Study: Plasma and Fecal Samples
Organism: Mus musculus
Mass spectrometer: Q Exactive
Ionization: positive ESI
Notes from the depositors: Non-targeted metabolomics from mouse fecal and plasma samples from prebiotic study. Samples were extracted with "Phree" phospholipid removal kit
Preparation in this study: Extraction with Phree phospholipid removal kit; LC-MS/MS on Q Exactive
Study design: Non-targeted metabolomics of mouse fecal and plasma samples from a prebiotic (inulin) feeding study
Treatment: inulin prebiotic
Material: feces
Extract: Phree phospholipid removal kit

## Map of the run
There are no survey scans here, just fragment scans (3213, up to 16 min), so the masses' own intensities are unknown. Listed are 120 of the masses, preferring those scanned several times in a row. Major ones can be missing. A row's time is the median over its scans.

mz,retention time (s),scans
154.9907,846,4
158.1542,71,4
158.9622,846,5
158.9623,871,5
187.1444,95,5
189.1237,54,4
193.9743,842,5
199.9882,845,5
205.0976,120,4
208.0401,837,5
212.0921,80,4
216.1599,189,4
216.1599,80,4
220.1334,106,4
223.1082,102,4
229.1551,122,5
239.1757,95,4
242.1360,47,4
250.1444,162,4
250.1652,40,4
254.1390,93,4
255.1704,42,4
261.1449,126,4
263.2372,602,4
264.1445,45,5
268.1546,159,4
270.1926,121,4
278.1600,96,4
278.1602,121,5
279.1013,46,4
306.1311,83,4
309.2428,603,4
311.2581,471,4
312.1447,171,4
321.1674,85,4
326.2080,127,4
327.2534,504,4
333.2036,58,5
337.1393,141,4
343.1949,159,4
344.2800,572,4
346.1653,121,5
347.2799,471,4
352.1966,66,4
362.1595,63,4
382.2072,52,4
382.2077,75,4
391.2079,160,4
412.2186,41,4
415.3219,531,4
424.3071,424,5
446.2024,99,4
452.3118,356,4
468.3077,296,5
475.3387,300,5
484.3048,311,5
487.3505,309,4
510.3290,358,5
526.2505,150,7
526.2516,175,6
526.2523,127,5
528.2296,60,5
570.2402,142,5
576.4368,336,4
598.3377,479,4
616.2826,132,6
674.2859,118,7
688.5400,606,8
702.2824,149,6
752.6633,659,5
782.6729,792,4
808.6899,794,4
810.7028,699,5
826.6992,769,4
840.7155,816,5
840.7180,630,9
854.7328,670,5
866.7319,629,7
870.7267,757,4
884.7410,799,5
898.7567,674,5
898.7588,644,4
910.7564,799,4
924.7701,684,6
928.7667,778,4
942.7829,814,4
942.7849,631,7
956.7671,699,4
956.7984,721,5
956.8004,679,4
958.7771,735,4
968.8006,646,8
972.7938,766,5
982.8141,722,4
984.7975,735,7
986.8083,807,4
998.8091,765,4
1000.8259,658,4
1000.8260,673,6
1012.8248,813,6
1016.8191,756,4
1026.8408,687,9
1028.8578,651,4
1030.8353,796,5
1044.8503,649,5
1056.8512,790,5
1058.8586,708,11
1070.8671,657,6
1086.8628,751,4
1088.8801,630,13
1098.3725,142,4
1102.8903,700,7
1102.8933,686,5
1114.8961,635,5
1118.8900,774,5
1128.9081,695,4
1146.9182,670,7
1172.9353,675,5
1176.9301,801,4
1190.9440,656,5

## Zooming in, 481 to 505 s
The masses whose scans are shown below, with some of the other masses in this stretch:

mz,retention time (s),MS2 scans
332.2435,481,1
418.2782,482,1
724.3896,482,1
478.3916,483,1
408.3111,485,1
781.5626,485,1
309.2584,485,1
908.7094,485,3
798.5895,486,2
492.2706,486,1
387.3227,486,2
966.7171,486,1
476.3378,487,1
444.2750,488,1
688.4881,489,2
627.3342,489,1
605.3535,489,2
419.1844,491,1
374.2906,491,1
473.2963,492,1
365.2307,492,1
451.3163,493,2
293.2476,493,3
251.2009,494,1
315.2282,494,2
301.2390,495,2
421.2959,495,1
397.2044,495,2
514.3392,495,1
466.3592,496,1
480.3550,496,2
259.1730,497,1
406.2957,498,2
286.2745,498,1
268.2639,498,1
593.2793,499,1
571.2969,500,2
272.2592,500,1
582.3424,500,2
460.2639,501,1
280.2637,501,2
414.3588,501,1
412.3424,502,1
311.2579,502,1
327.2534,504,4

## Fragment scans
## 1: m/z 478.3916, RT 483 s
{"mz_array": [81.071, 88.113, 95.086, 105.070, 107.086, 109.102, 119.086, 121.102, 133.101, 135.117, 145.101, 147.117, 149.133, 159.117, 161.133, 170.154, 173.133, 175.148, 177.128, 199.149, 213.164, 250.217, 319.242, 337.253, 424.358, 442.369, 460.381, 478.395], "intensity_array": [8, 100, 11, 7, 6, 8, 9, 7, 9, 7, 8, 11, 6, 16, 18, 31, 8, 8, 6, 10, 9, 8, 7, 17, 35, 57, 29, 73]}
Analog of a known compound (CC(CCC(=O)OCC(C)(C)N)C1CCC2C3C(O)C(O)C4CC(O)CCC4(C)C3CCC12C); mass difference -1.9793, +CH2 -O. Likely C29H51NO4, observed as [M+H]+. The link is tentative.
Peak assignments: 88.113 C5H14N+ | 95.086 C7H11+ | 105.070 C8H9+ | 107.086 C8H11+ | 109.102 C8H13+ | 119.086 C9H11+ | 121.102 C9H13+ | 133.101 C10H13+ | 135.117 C10H15+ | 145.101 C11H13+ | 147.117 C11H15+ | 149.133 C11H17+ | 159.117 C12H15+ | 161.133 C12H17+ | 170.154 C10H20NO+ | 173.133 C13H17+ | 175.148 C13H19+ | 177.128 C12H17O+ | 199.149 C15H19+ | 213.164 C16H21+ | 250.217 C16H28NO+ | 424.358 C29H46NO+ (loss of 3 H2O) | 442.369 C29H48NO2+ (loss of 2 H2O) | 460.381 C29H50NO3+ (loss of H2O) | 478.395 precursor

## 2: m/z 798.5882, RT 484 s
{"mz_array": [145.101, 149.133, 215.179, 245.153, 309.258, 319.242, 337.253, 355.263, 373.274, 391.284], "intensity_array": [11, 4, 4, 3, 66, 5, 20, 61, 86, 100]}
[2M+NH4]+ of C24H38O4; probably 12-Ketolithocholic acid, CC(CCC(=O)O)C1CCC2C3CCC4CC(O)CCC4(C)C3CC(=O)C12C or a near isomer. Class: Steroids and steroid derivatives. This ion alone may not settle the call.
Peak assignments: 145.101 C11H13+ | 149.133 C11H17+ | 309.258 C23H33+ | 319.242 C24H31+ | 337.253 C24H33O+ | 355.263 C24H35O2+ | 373.274 C24H37O3+ | 391.284 C24H39O4+

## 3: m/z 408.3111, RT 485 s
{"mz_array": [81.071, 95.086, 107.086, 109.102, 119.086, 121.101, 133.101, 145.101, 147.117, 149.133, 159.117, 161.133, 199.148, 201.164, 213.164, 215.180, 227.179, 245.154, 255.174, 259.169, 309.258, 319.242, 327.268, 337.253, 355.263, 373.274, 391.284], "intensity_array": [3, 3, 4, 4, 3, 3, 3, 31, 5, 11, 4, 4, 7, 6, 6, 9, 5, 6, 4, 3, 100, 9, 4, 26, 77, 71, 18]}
Comes out with scan 2, and the two masses fit one molecule, C24H38O4, as [2M+NH4]+ there and [M+NH4]+ here. C24H38O4, [M+NH4]+: 12-Ketolithocholic acid or an isomer (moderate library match). CC(CCC(=O)O)C1CCC2C3CCC4CC(O)CCC4(C)C3CC(=O)C12C. Compound class: Lipids and lipid-like molecules > Steroids and steroid derivatives.
Peak assignments: 81.071 C6H9+ | 95.086 C7H11+ | 107.086 C8H11+ | 109.102 C8H13+ | 119.086 C9H11+ | 121.101 C9H13+ | 133.101 C10H13+ | 145.101 C11H13+ | 147.117 C11H15+ | 149.133 C11H17+ | 159.117 C12H15+ | 161.133 C12H17+ | 199.148 C15H19+ | 201.164 C15H21+ | 213.164 C16H21+ | 215.180 C16H23+ (loss of C8H19NO4) | 309.258 C23H33+ | 337.253 C24H33O+ | 355.263 C24H35O2+ (loss of 2 H2O + NH3) | 373.274 C24H37O3+ (loss of H2O + NH3) | 391.284 C24H39O4+ (loss of NH3)

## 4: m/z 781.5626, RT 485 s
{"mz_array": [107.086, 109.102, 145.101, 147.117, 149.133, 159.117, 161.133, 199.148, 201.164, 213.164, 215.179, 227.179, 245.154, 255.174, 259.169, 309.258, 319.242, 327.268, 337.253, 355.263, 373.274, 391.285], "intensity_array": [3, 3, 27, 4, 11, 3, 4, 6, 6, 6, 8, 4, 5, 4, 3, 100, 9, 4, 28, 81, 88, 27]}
Elutes with scan 2, and the two masses fit one molecule, C24H38O4, as [2M+NH4]+ there and [2M+H]+ here. The ion is then C48H77O8+.
Peak assignments: 145.101 C11H13+ | 147.117 C11H15+ | 149.133 C11H17+ | 199.148 C15H19+ | 201.164 C15H21+ | 213.164 C16H21+ | 215.179 C16H23+ | 245.154 C16H21O2+ | 309.258 C23H33+ | 319.242 C24H31+ | 337.253 C24H33O+ | 355.263 C24H35O2+ | 373.274 C24H37O3+ | 391.285 C24H39O4+

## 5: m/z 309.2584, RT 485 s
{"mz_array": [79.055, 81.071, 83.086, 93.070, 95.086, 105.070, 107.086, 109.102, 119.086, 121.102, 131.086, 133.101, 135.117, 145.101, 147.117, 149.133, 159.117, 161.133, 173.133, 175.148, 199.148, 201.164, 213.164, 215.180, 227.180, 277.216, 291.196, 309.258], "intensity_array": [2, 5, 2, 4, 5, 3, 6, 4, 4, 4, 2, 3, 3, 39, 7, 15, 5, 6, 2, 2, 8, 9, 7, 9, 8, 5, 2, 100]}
Ion formula C23H33+; adduct and structure open. May be an in-source fragment.
Peak assignments: 79.055 C6H7+ | 81.071 C6H9+ | 83.086 C6H11+ | 93.070 C7H9+ | 95.086 C7H11+ | 105.070 C8H9+ | 107.086 C8H11+ | 109.102 C8H13+ | 119.086 C9H11+ (loss of C14H22) | 121.102 C9H13+ (loss of C14H20) | 131.086 C10H11+ (loss of C13H22) | 133.101 C10H13+ (loss of C13H20) | 135.117 C10H15+ (loss of C13H18) | 145.101 C11H13+ (loss of C12H20) | 147.117 C11H15+ (loss of C12H18) | 149.133 C11H17+ (loss of C12H16) | 159.117 C12H15+ (loss of C11H18) | 161.133 C12H17+ (loss of C11H16) | 173.133 C13H17+ (loss of C10H16) | 175.148 C13H19+ (loss of C10H14) | 199.148 C15H19+ (loss of C8H14) | 201.164 C15H21+ (loss of C8H12) | 213.164 C16H21+ (loss of C7H12) | 215.180 C16H23+ (loss of C7H10) | 227.180 C17H23+ (loss of C6H10) | 309.258 precursor

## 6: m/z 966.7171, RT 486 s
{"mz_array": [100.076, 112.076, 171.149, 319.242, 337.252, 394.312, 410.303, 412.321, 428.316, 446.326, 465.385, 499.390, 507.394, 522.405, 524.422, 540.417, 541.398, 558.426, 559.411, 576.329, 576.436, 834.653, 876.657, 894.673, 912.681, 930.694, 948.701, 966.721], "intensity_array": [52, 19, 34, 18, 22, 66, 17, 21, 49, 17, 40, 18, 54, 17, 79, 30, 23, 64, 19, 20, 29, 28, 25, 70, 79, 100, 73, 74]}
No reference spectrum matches. No confident formula. Fragments with one fitting formula: 112.076 C6H10NO+, 100.076 C5H10NO+.

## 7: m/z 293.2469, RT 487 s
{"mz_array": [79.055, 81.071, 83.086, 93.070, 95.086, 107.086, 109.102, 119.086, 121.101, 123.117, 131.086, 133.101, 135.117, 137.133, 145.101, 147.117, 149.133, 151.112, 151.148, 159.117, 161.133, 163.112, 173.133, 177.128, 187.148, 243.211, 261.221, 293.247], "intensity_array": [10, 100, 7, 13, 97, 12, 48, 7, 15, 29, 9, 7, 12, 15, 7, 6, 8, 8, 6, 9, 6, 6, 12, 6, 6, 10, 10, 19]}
Likely formula C19H32O2 ([M+H]+, ion C19H33O2+). Class: Fatty Acyls.
Peak assignments: 79.055 C6H7+ | 81.071 C6H9+ | 83.086 C6H11+ | 93.070 C7H9+ | 95.086 C7H11+ (loss of C12H22O2) | 107.086 C8H11+ (loss of C11H22O2) | 109.102 C8H13+ (loss of C11H20O2) | 119.086 C9H11+ (loss of C10H22O2) | 121.101 C9H13+ (loss of C10H20O2) | 123.117 C9H15+ (loss of C10H18O2) | 131.086 C10H11+ | 133.101 C10H13+ (loss of C9H20O2) | 135.117 C10H15+ (loss of C9H18O2) | 137.133 C10H17+ (loss of C9H16O2) | 145.101 C11H13+ | 147.117 C11H15+ (loss of C8H18O2) | 149.133 C11H17+ (loss of C8H16O2) | 151.112 C10H15O+ (loss of C9H18O) | 151.148 C11H19+ (loss of C8H14O2) | 159.117 C12H15+ | 161.133 C12H17+ (loss of C7H16O2) | 163.112 C11H15O+ (loss of C8H18O) | 177.128 C12H17O+ (loss of C7H16O) | 243.211 C18H27+ | 261.221 C18H29O+ (loss of CH4O) | 293.247 precursor

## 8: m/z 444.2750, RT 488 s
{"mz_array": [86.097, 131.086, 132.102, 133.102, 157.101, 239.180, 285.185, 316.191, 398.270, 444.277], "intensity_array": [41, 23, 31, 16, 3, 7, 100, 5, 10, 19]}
Likely formula C26H37NO5 ([M+H]+, ion C26H38NO5+). Class: Prenol lipids.
Possible structures for C26H37NO5 [M+H]+ (probability): CCC(C)C(NC(=O)C(C)c1ccc2c(c1)CCC1C(C)(C(=O)O)CCCC21C)C(=O)O (in silico) (0.10) | none of these (0.90)
Peak assignments: 86.097 C5H12N+ | 131.086 C10H11+ | 132.102 C6H14NO2+ | 133.102 C10H13+ | 239.180 C18H23+ | 285.185 C19H25O2+ (loss of C7H13NO3) | 316.191 C19H26NO3+ (loss of C7H12O2) | 398.270 C25H36NO3+ (loss of CH2O2) | 444.277 precursor

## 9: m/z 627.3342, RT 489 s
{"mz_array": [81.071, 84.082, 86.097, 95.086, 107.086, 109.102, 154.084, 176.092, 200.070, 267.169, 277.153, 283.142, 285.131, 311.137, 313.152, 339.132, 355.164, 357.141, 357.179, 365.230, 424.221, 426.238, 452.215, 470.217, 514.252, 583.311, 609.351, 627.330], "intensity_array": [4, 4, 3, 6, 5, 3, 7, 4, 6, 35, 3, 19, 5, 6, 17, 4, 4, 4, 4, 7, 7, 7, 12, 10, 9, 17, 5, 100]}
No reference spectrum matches. No confident formula. Fragments with one fitting formula: 109.102 C8H13+, 107.086 C8H11+, 95.086 C7H11+, 86.097 C5H12N+, 84.082 C5H10N+, 81.071 C6H9+.

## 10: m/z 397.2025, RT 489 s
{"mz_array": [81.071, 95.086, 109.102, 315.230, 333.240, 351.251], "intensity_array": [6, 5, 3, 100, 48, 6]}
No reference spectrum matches. No confident formula. Fragments with one fitting formula: 95.086 C7H11+, 81.071 C6H9+.

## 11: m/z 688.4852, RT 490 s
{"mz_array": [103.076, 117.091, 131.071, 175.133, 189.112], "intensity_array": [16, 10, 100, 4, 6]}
Likely formula C33H66O13 ([M+NH4]+, ion C33H70NO13+).
Possible structures for C33H66O13 [M+NH4]+ (probability): CC(O)COC(C)COC(C)COC(C)COC(C)COC(C)COC(C)COC(C)COC(C)COC(C)COC(C)C(=O)O (in silico) (0.12) | CC(O)COC(C)COC(C)COC(C)COC(C)COC(C)COC(C)COC(C)COC(C)COC(C)COCCC(=O)O (0.06) | none of these (0.82)
Peak assignments: 103.076 C5H11O2+ | 117.091 C6H13O2+ | 131.071 C6H11O3+ | 175.133 C9H19O3+ | 189.112 C9H17O4+

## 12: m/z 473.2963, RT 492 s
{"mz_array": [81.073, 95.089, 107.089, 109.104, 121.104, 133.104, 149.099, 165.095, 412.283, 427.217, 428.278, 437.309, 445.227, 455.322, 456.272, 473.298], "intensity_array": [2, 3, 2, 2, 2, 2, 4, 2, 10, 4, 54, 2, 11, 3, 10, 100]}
Ion formula probably C25H42N2NaO5+. This ion alone may not settle the call.
Peak assignments: 412.283 C24H39NNaO3+ (loss of CH3NO2) | 428.278 C24H39NNaO4+ (loss of CH3NO) | 456.272 C25H39NNaO5+ (loss of NH3) | 473.298 precursor

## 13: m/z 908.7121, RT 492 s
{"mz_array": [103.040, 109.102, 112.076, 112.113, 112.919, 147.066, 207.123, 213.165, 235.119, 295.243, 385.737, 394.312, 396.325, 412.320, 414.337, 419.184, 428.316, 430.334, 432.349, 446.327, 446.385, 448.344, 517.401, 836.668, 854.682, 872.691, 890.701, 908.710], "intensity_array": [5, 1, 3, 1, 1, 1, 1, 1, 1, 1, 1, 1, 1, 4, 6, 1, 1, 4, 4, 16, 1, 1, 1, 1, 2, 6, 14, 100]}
Ion formula probably C53H99NO8P+.
Possible structures for C53H98NO8P [M+H]+ (probability): CCCCCC=CCC=CCC=CCC=CCCCCCCCC(=O)OCC(O)COP(=O)(O)OCCNC(=O)CCCCCCCCCCCCCCCCCCCCCCC (0.14) | CCCCCC=CCC=CCC=CCC=CCCCCCC(=O)OCC(O)COP(=O)(O)OCCNC(=O)CCCCCCCCCCCCCCCCCCCCCCCCC (0.08) | none of these (0.78)
Peak assignments: 103.040 C4H7O3+ | 109.102 C8H13+ | 112.076 C6H10NO+ | 112.113 C7H14N+ | 147.066 C6H11O4+ | 207.123 C9H19O5+ | 213.165 C16H21+ | 295.243 C22H31+ | 394.312 C27H40NO+ | 414.337 C27H44NO2+ | 419.184 C19H32O8P+ | 430.334 C27H44NO3+ | 432.349 C27H46NO3+ | 446.327 C27H44NO4+ | 446.385 C25H52NO5+ | 448.344 C27H46NO4+ | 517.401 C29H58O5P+ | 836.668 C53H91NO4P+ | 854.682 C53H93NO5P+ (loss of 3 H2O) | 872.691 C53H95NO6P+ (loss of 2 H2O) | 890.701 C53H97NO7P+ (loss of H2O) | 908.710 precursor

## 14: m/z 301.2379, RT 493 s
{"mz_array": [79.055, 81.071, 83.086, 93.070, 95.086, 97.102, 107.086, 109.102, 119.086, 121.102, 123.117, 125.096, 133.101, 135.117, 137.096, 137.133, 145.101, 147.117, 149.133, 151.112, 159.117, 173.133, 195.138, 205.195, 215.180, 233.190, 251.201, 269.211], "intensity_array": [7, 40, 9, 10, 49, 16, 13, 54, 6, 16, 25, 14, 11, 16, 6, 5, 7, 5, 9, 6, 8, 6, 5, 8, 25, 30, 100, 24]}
Likely formula C17H32O4 ([M+H]+, ion C17H33O4+). Class: Fatty Acyls.
Possible structures for C17H32O4 [M+H]+ (probability): methyl 16-hydroxy-9-oxohexadecanoate, COC(=O)CCCCCCCC(=O)CCCCCCCO (0.49) | methyl 16-hydroxy-8-oxohexadecanoate, COC(=O)CCCCCCC(=O)CCCCCCCCO (0.05) | none of these (0.46)
Peak assignments: 79.055 C6H7+ | 81.071 C6H9+ | 83.086 C6H11+ | 93.070 C7H9+ | 95.086 C7H11+ | 97.102 C7H13+ | 107.086 C8H11+ | 109.102 C8H13+ (loss of C9H20O4) | 119.086 C9H11+ | 121.102 C9H13+ | 123.117 C9H15+ (loss of C8H18O4) | 125.096 C8H13O+ (loss of C9H20O3) | 133.101 C10H13+ | 135.117 C10H15+ | 137.096 C9H13O+ | 137.133 C10H17+ (loss of C7H16O4) | 145.101 C11H13+ | 147.117 C11H15+ | 149.133 C11H17+ | 151.112 C10H15O+ | 159.117 C12H15+ | 205.195 C15H25+ | 215.180 C16H23+ | 233.190 C16H25O+ | 251.201 C16H27O2+ | 269.211 C16H29O3+ (loss of CH4O)

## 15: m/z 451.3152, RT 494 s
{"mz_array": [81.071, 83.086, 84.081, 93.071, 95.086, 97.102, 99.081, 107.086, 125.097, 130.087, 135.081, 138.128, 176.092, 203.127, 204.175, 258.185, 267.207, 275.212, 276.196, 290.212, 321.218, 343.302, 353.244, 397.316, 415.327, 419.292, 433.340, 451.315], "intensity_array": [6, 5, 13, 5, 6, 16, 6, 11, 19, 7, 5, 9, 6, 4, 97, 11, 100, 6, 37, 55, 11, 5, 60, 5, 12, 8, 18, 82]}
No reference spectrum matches. Formula candidates: C25H43N2O5+ 0.10. Fragments with one fitting formula: 138.128 C9H16N+, 130.087 C6H12NO2+, 125.097 C8H13O+, 107.086 C8H11+, 99.081 C6H11O+, 97.102 C7H13+, 95.086 C7H11+, 93.071 C7H9+, 84.081 C5H10N+, 83.086 C6H11+, 81.071 C6H9+.

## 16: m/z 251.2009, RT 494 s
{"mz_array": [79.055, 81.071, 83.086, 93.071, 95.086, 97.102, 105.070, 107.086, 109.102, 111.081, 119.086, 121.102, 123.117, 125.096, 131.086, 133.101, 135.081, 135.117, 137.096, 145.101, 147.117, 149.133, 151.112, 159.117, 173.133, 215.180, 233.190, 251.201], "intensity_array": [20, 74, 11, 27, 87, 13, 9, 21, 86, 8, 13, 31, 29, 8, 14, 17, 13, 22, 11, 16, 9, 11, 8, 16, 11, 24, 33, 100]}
Ion formula C16H27O2+; adduct and structure open.
Peak assignments: 79.055 C6H7+ (loss of C10H20O2) | 81.071 C6H9+ (loss of C10H18O2) | 83.086 C6H11+ (loss of C10H16O2) | 93.071 C7H9+ (loss of C9H18O2) | 95.086 C7H11+ (loss of C9H16O2) | 97.102 C7H13+ (loss of C9H14O2) | 105.070 C8H9+ (loss of C8H18O2) | 107.086 C8H11+ (loss of C8H16O2) | 109.102 C8H13+ (loss of C8H14O2) | 111.081 C7H11O+ (loss of C9H16O) | 119.086 C9H11+ (loss of C7H16O2) | 121.102 C9H13+ (loss of C7H14O2) | 123.117 C9H15+ (loss of C7H12O2) | 125.096 C8H13O+ (loss of C8H14O) | 131.086 C10H11+ | 133.101 C10H13+ (loss of C6H14O2) | 135.081 C9H11O+ (loss of C7H16O) | 135.117 C10H15+ (loss of C6H12O2) | 137.096 C9H13O+ (loss of C7H14O) | 147.117 C11H15+ (loss of C5H12O2) | 149.133 C11H17+ (loss of C5H10O2) | 151.112 C10H15O+ (loss of C6H12O) | 173.133 C13H17+ | 215.180 C16H23+ (loss of 2 H2O) | 233.190 C16H25O+ (loss of H2O) | 251.201 precursor

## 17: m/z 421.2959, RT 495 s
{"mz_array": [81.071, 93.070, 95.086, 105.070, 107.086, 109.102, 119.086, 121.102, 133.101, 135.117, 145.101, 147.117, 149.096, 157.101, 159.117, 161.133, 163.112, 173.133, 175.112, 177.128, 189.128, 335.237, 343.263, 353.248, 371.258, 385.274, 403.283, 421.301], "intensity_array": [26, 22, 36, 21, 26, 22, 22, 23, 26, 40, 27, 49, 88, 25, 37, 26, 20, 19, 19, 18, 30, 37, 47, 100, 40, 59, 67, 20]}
Best formula C25H40O5 as [M+H]+; not identified further.
Peak assignments: 81.071 C6H9+ | 93.070 C7H9+ | 95.086 C7H11+ | 105.070 C8H9+ | 107.086 C8H11+ | 109.102 C8H13+ | 119.086 C9H11+ | 121.102 C9H13+ | 133.101 C10H13+ | 135.117 C10H15+ | 145.101 C11H13+ | 147.117 C11H15+ | 149.096 C10H13O+ | 157.101 C12H13+ | 159.117 C12H15+ | 161.133 C12H17+ | 163.112 C11H15O+ | 173.133 C13H17+ | 175.112 C12H15O+ | 177.128 C12H17O+ | 189.128 C13H17O+ | 335.237 C24H31O+ | 343.263 C23H35O2+ (loss of C2H6O3) | 353.248 C24H33O2+ | 371.258 C24H35O3+ | 385.274 C25H37O3+ (loss of 2 H2O) | 403.283 C25H39O4+ (loss of H2O) | 421.301 precursor

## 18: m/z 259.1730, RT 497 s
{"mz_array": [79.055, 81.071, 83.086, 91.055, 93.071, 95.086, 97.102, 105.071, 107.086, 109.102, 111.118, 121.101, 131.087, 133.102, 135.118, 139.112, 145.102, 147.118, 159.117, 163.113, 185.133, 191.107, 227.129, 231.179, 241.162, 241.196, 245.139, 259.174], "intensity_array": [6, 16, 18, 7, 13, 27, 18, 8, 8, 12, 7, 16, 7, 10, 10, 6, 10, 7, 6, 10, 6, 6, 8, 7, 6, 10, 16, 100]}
Ion formula C14H27O2S+; adduct and structure open.
Peak assignments: 79.055 C6H7+ | 81.071 C6H9+ (loss of C8H18O2S) | 83.086 C6H11+ (loss of C8H16O2S) | 91.055 C7H7+ | 93.071 C7H9+ | 95.086 C7H11+ (loss of C7H16O2S) | 97.102 C7H13+ (loss of C7H14O2S) | 105.071 C8H9+ | 107.086 C8H11+ | 109.102 C8H13+ (loss of C6H14O2S) | 111.118 C8H15+ (loss of C6H12O2S) | 121.101 C9H13+ | 131.087 C10H11+ | 133.102 C10H13+ | 135.118 C10H15+ | 139.112 C9H15O+ (loss of C5H12OS) | 145.102 C11H13+ | 147.118 C11H15+ | 159.117 C12H15+ | 163.113 C11H15O+ | 231.179 C13H27OS+ (loss of CO) | 241.162 C14H25OS+ (loss of H2O) | 259.174 precursor

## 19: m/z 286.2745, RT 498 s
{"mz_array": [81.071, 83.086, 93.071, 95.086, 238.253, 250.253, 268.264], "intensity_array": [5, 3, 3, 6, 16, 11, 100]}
Likely formula C17H35NO2 ([M+H]+, ion C17H36NO2+). Class: Organooxygen compounds.
Peak assignments: 81.071 C6H9+ | 95.086 C7H11+ | 238.253 C16H32N+ (loss of CH4O2) | 250.253 C17H32N+ (loss of 2 H2O) | 268.264 C17H34NO+ (loss of H2O)

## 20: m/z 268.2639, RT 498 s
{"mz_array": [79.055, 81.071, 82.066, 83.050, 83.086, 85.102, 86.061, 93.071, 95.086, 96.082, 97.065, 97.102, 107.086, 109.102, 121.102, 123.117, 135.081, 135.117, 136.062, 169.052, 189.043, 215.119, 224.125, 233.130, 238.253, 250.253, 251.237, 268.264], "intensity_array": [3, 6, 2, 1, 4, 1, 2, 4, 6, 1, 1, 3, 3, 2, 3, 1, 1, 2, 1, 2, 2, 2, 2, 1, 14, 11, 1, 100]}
Appears at about the same time as scan 19, and together they fit one molecule, C17H35NO2, as [M+H]+ there and [M+H-H2O]+ here. The ion is then C17H34NO+.
Peak assignments: 79.055 C6H7+ | 81.071 C6H9+ (loss of C11H25NO) | 82.066 C5H8N+ (loss of C12H26O) | 83.050 C5H7O+ (loss of C12H27N) | 83.086 C6H11+ (loss of C11H23NO) | 85.102 C6H13+ (loss of C11H21NO) | 86.061 C4H8NO+ (loss of C13H26) | 93.071 C7H9+ | 95.086 C7H11+ (loss of C10H23NO) | 96.082 C6H10N+ (loss of C11H24O) | 97.065 C6H9O+ (loss of C11H25N) | 97.102 C7H13+ (loss of C10H21NO) | 107.086 C8H11+ | 109.102 C8H13+ (loss of C9H21NO) | 121.102 C9H13+ | 123.117 C9H15+ (loss of C8H19NO) | 135.117 C10H15+ | 238.253 C16H32N+ (loss of CH2O) | 250.253 C17H32N+ (loss of H2O) | 251.237 C17H31O+ (loss of NH3) | 268.264 precursor

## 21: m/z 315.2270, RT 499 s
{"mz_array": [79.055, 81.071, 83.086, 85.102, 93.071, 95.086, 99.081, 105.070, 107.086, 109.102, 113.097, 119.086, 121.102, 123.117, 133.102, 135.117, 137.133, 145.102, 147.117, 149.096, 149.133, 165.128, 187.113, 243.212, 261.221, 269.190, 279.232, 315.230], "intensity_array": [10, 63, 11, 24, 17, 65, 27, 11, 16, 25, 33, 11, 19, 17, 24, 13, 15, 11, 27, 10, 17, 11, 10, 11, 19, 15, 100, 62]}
Ion formula probably C19H32NaO2+.
Peak assignments: 79.055 C6H7+ | 81.071 C6H9+ | 83.086 C6H11+ | 85.102 C6H13+ | 93.071 C7H9+ | 95.086 C7H11+ | 99.081 C6H11O+ | 105.070 C8H9+ | 107.086 C8H11+ | 109.102 C8H13+ | 113.097 C7H13O+ | 119.086 C9H11+ (loss of C10H21NaO2) | 121.102 C9H13+ (loss of C10H19NaO2) | 123.117 C9H15+ (loss of C10H17NaO2) | 133.102 C10H13+ (loss of C9H19NaO2) | 135.117 C10H15+ (loss of C9H17NaO2) | 137.133 C10H17+ (loss of C9H15NaO2) | 145.102 C11H13+ | 147.117 C11H15+ (loss of C8H17NaO2) | 149.096 C10H13O+ (loss of C9H19NaO) | 149.133 C11H17+ (loss of C8H15NaO2) | 165.128 C11H17O+ (loss of C8H15NaO) | 243.212 C18H27+ | 261.221 C18H29O+ (loss of CH3NaO) | 279.232 C18H31O2+ (loss of CHNa) | 315.230 precursor

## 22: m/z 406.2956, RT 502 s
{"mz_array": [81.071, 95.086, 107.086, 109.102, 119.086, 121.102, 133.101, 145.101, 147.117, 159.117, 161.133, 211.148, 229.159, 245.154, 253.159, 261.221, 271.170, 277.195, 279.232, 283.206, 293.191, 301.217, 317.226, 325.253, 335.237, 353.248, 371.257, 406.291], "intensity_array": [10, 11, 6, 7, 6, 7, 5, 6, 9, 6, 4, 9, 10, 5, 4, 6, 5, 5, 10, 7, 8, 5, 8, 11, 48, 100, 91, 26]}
[M+NH4]+ of C24H36O4; a weak lead is 3,12-Diketocholanic acid, CC(CCC(=O)O)C1CCC2C3CCC4CC(=O)CCC4(C)C3CC(=O)C12C or something close to it. Class: Steroids and steroid derivatives.
Possible structures for C24H36O4 [M+NH4]+ (probability): 3,12-Diketocholanic acid, CC(CCC(=O)O)C1CCC2C3CCC4CC(=O)CCC4(C)C3CC(=O)C12C (0.42) | 3,7-Diketocholanic acid, CC(CCC(=O)O)C1CCC2C3C(=O)CC4CC(=O)CCC4(C)C3CCC12C (0.11) | 3,6-Diketocholanic acid, CC(CCC(=O)O)C1CCC2C3CC(=O)C4CC(=O)CCC4(C)C3CCC12C (0.05) | 3beta-Hydroxy-19-oxochol-5-en-24-oic Acid, CC(CCC(=O)O)C1CCC2C3CC=C4CC(O)CCC4(C=O)C3CCC12C (0.05) | 7,12-Dioxo-5beta-cholan-24-oic acid, CC(CCC(=O)O)C1CCC2C3C(=O)CC4CCCCC4(C)C3CC(=O)C12C (0.04) | none of these (0.33)
Peak assignments: 81.071 C6H9+ | 95.086 C7H11+ | 107.086 C8H11+ | 109.102 C8H13+ | 119.086 C9H11+ | 121.102 C9H13+ | 133.101 C10H13+ | 145.101 C11H13+ | 147.117 C11H15+ | 159.117 C12H15+ | 161.133 C12H17+ | 211.148 C16H19+ | 229.159 C16H21O+ (loss of C8H19NO3) | 245.154 C16H21O2+ (loss of C8H19NO2) | 261.221 C18H29O+ (loss of C6H11NO3) | 277.195 C21H25+ | 279.232 C18H31O2+ (loss of C6H9NO2) | 293.191 C21H25O+ | 301.217 C20H29O2+ (loss of C4H11NO2) | 317.226 C24H29+ | 325.253 C23H33O+ | 335.237 C24H31O+ | 353.248 C24H33O2+ (loss of 2 H2O + NH3)

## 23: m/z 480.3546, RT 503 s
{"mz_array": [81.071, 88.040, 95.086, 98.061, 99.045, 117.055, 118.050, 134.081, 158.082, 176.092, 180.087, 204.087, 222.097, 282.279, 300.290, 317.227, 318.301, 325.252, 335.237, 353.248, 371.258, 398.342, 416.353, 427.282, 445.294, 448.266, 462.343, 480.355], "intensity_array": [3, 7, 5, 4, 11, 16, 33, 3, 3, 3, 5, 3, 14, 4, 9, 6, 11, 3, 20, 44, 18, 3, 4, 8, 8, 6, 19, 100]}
Likely formula C24H49NO8 ([M+H]+, ion C24H50NO8+).
Peak assignments: 81.071 C6H9+ | 88.040 C3H6NO2+ | 95.086 C7H11+ | 98.061 C5H8NO+ | 99.045 C5H7O2+ | 117.055 C5H9O3+ | 118.050 C4H8NO3+ | 134.081 C5H12NO3+ | 158.082 C7H12NO3+ | 176.092 C7H14NO4+ | 180.087 C6H14NO5+ | 204.087 C8H14NO5+ | 222.097 C8H16NO6+ | 282.279 C18H36NO+ (loss of C6H14O7) | 300.290 C18H38NO2+ (loss of C6H12O6) | 318.301 C18H40NO3+ (loss of C6H10O5) | 462.343 C24H48NO7+ (loss of H2O) | 480.355 precursor

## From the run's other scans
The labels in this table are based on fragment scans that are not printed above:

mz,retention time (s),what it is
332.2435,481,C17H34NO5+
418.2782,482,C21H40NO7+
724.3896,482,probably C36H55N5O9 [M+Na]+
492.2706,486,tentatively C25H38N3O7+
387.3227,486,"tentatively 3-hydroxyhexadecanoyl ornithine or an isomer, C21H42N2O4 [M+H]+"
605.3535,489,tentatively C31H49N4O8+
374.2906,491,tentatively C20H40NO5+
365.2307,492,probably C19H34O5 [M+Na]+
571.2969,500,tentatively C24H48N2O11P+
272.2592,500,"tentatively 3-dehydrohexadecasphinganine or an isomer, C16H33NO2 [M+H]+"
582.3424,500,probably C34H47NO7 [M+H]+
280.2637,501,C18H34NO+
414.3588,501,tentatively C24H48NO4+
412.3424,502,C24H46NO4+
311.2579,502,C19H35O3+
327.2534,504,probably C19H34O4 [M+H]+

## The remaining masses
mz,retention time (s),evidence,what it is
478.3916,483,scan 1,probably C29H51NO4 [M+H]+
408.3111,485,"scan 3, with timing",probably [M+NH4]+ of the molecule that gives 798.5895 (likely 12-Ketolithocholic acid or an isomer)
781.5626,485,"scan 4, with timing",probably [2M+H]+ of the molecule that gives 798.5895 (likely 12-Ketolithocholic acid or an isomer)
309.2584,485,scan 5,probably C23H33+
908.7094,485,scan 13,tentatively C53H99NO8P+
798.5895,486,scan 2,"likely 12-Ketolithocholic acid or an isomer, C24H38O4 [2M+NH4]+"
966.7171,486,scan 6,unknown
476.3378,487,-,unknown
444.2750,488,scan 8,probably C26H37NO5 [M+H]+
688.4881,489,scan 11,probably C33H66O13 [M+NH4]+
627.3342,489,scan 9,unknown
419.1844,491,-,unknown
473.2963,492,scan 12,tentatively C25H42N2NaO5+
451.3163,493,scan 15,unknown
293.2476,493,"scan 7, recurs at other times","probably C19H32O2 [M+H]+ (perhaps background, or a peak's tail)"
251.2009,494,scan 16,C16H27O2+
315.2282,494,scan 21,tentatively C19H32NaO2+
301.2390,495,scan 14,probably C17H32O4 [M+H]+
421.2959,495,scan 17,probably C25H40O5 [M+H]+
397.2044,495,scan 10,unknown
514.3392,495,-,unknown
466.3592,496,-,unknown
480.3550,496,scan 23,probably C24H49NO8 [M+H]+
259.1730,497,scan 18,C14H27O2S+
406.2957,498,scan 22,"tentatively 3,12-Diketocholanic acid or an isomer, C24H36O4 [M+NH4]+"
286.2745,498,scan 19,probably C17H35NO2 [M+H]+
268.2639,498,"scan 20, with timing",probably [M+H-H2O]+ of the molecule that gives 286.2745 (C17H35NO2)
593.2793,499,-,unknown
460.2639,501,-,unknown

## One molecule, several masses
- At 486 s, 3 masses probably come from one molecule, likely 12-Ketolithocholic acid or an isomer (C24H38O4): 798.5895 [2M+NH4]+, 408.3111 [M+NH4]+ and 781.5626 [2M+H]+.
- At 498 s, 2 masses probably come from one molecule, C17H35NO2: 286.2745 [M+H]+ and 268.2639 [M+H-H2O]+.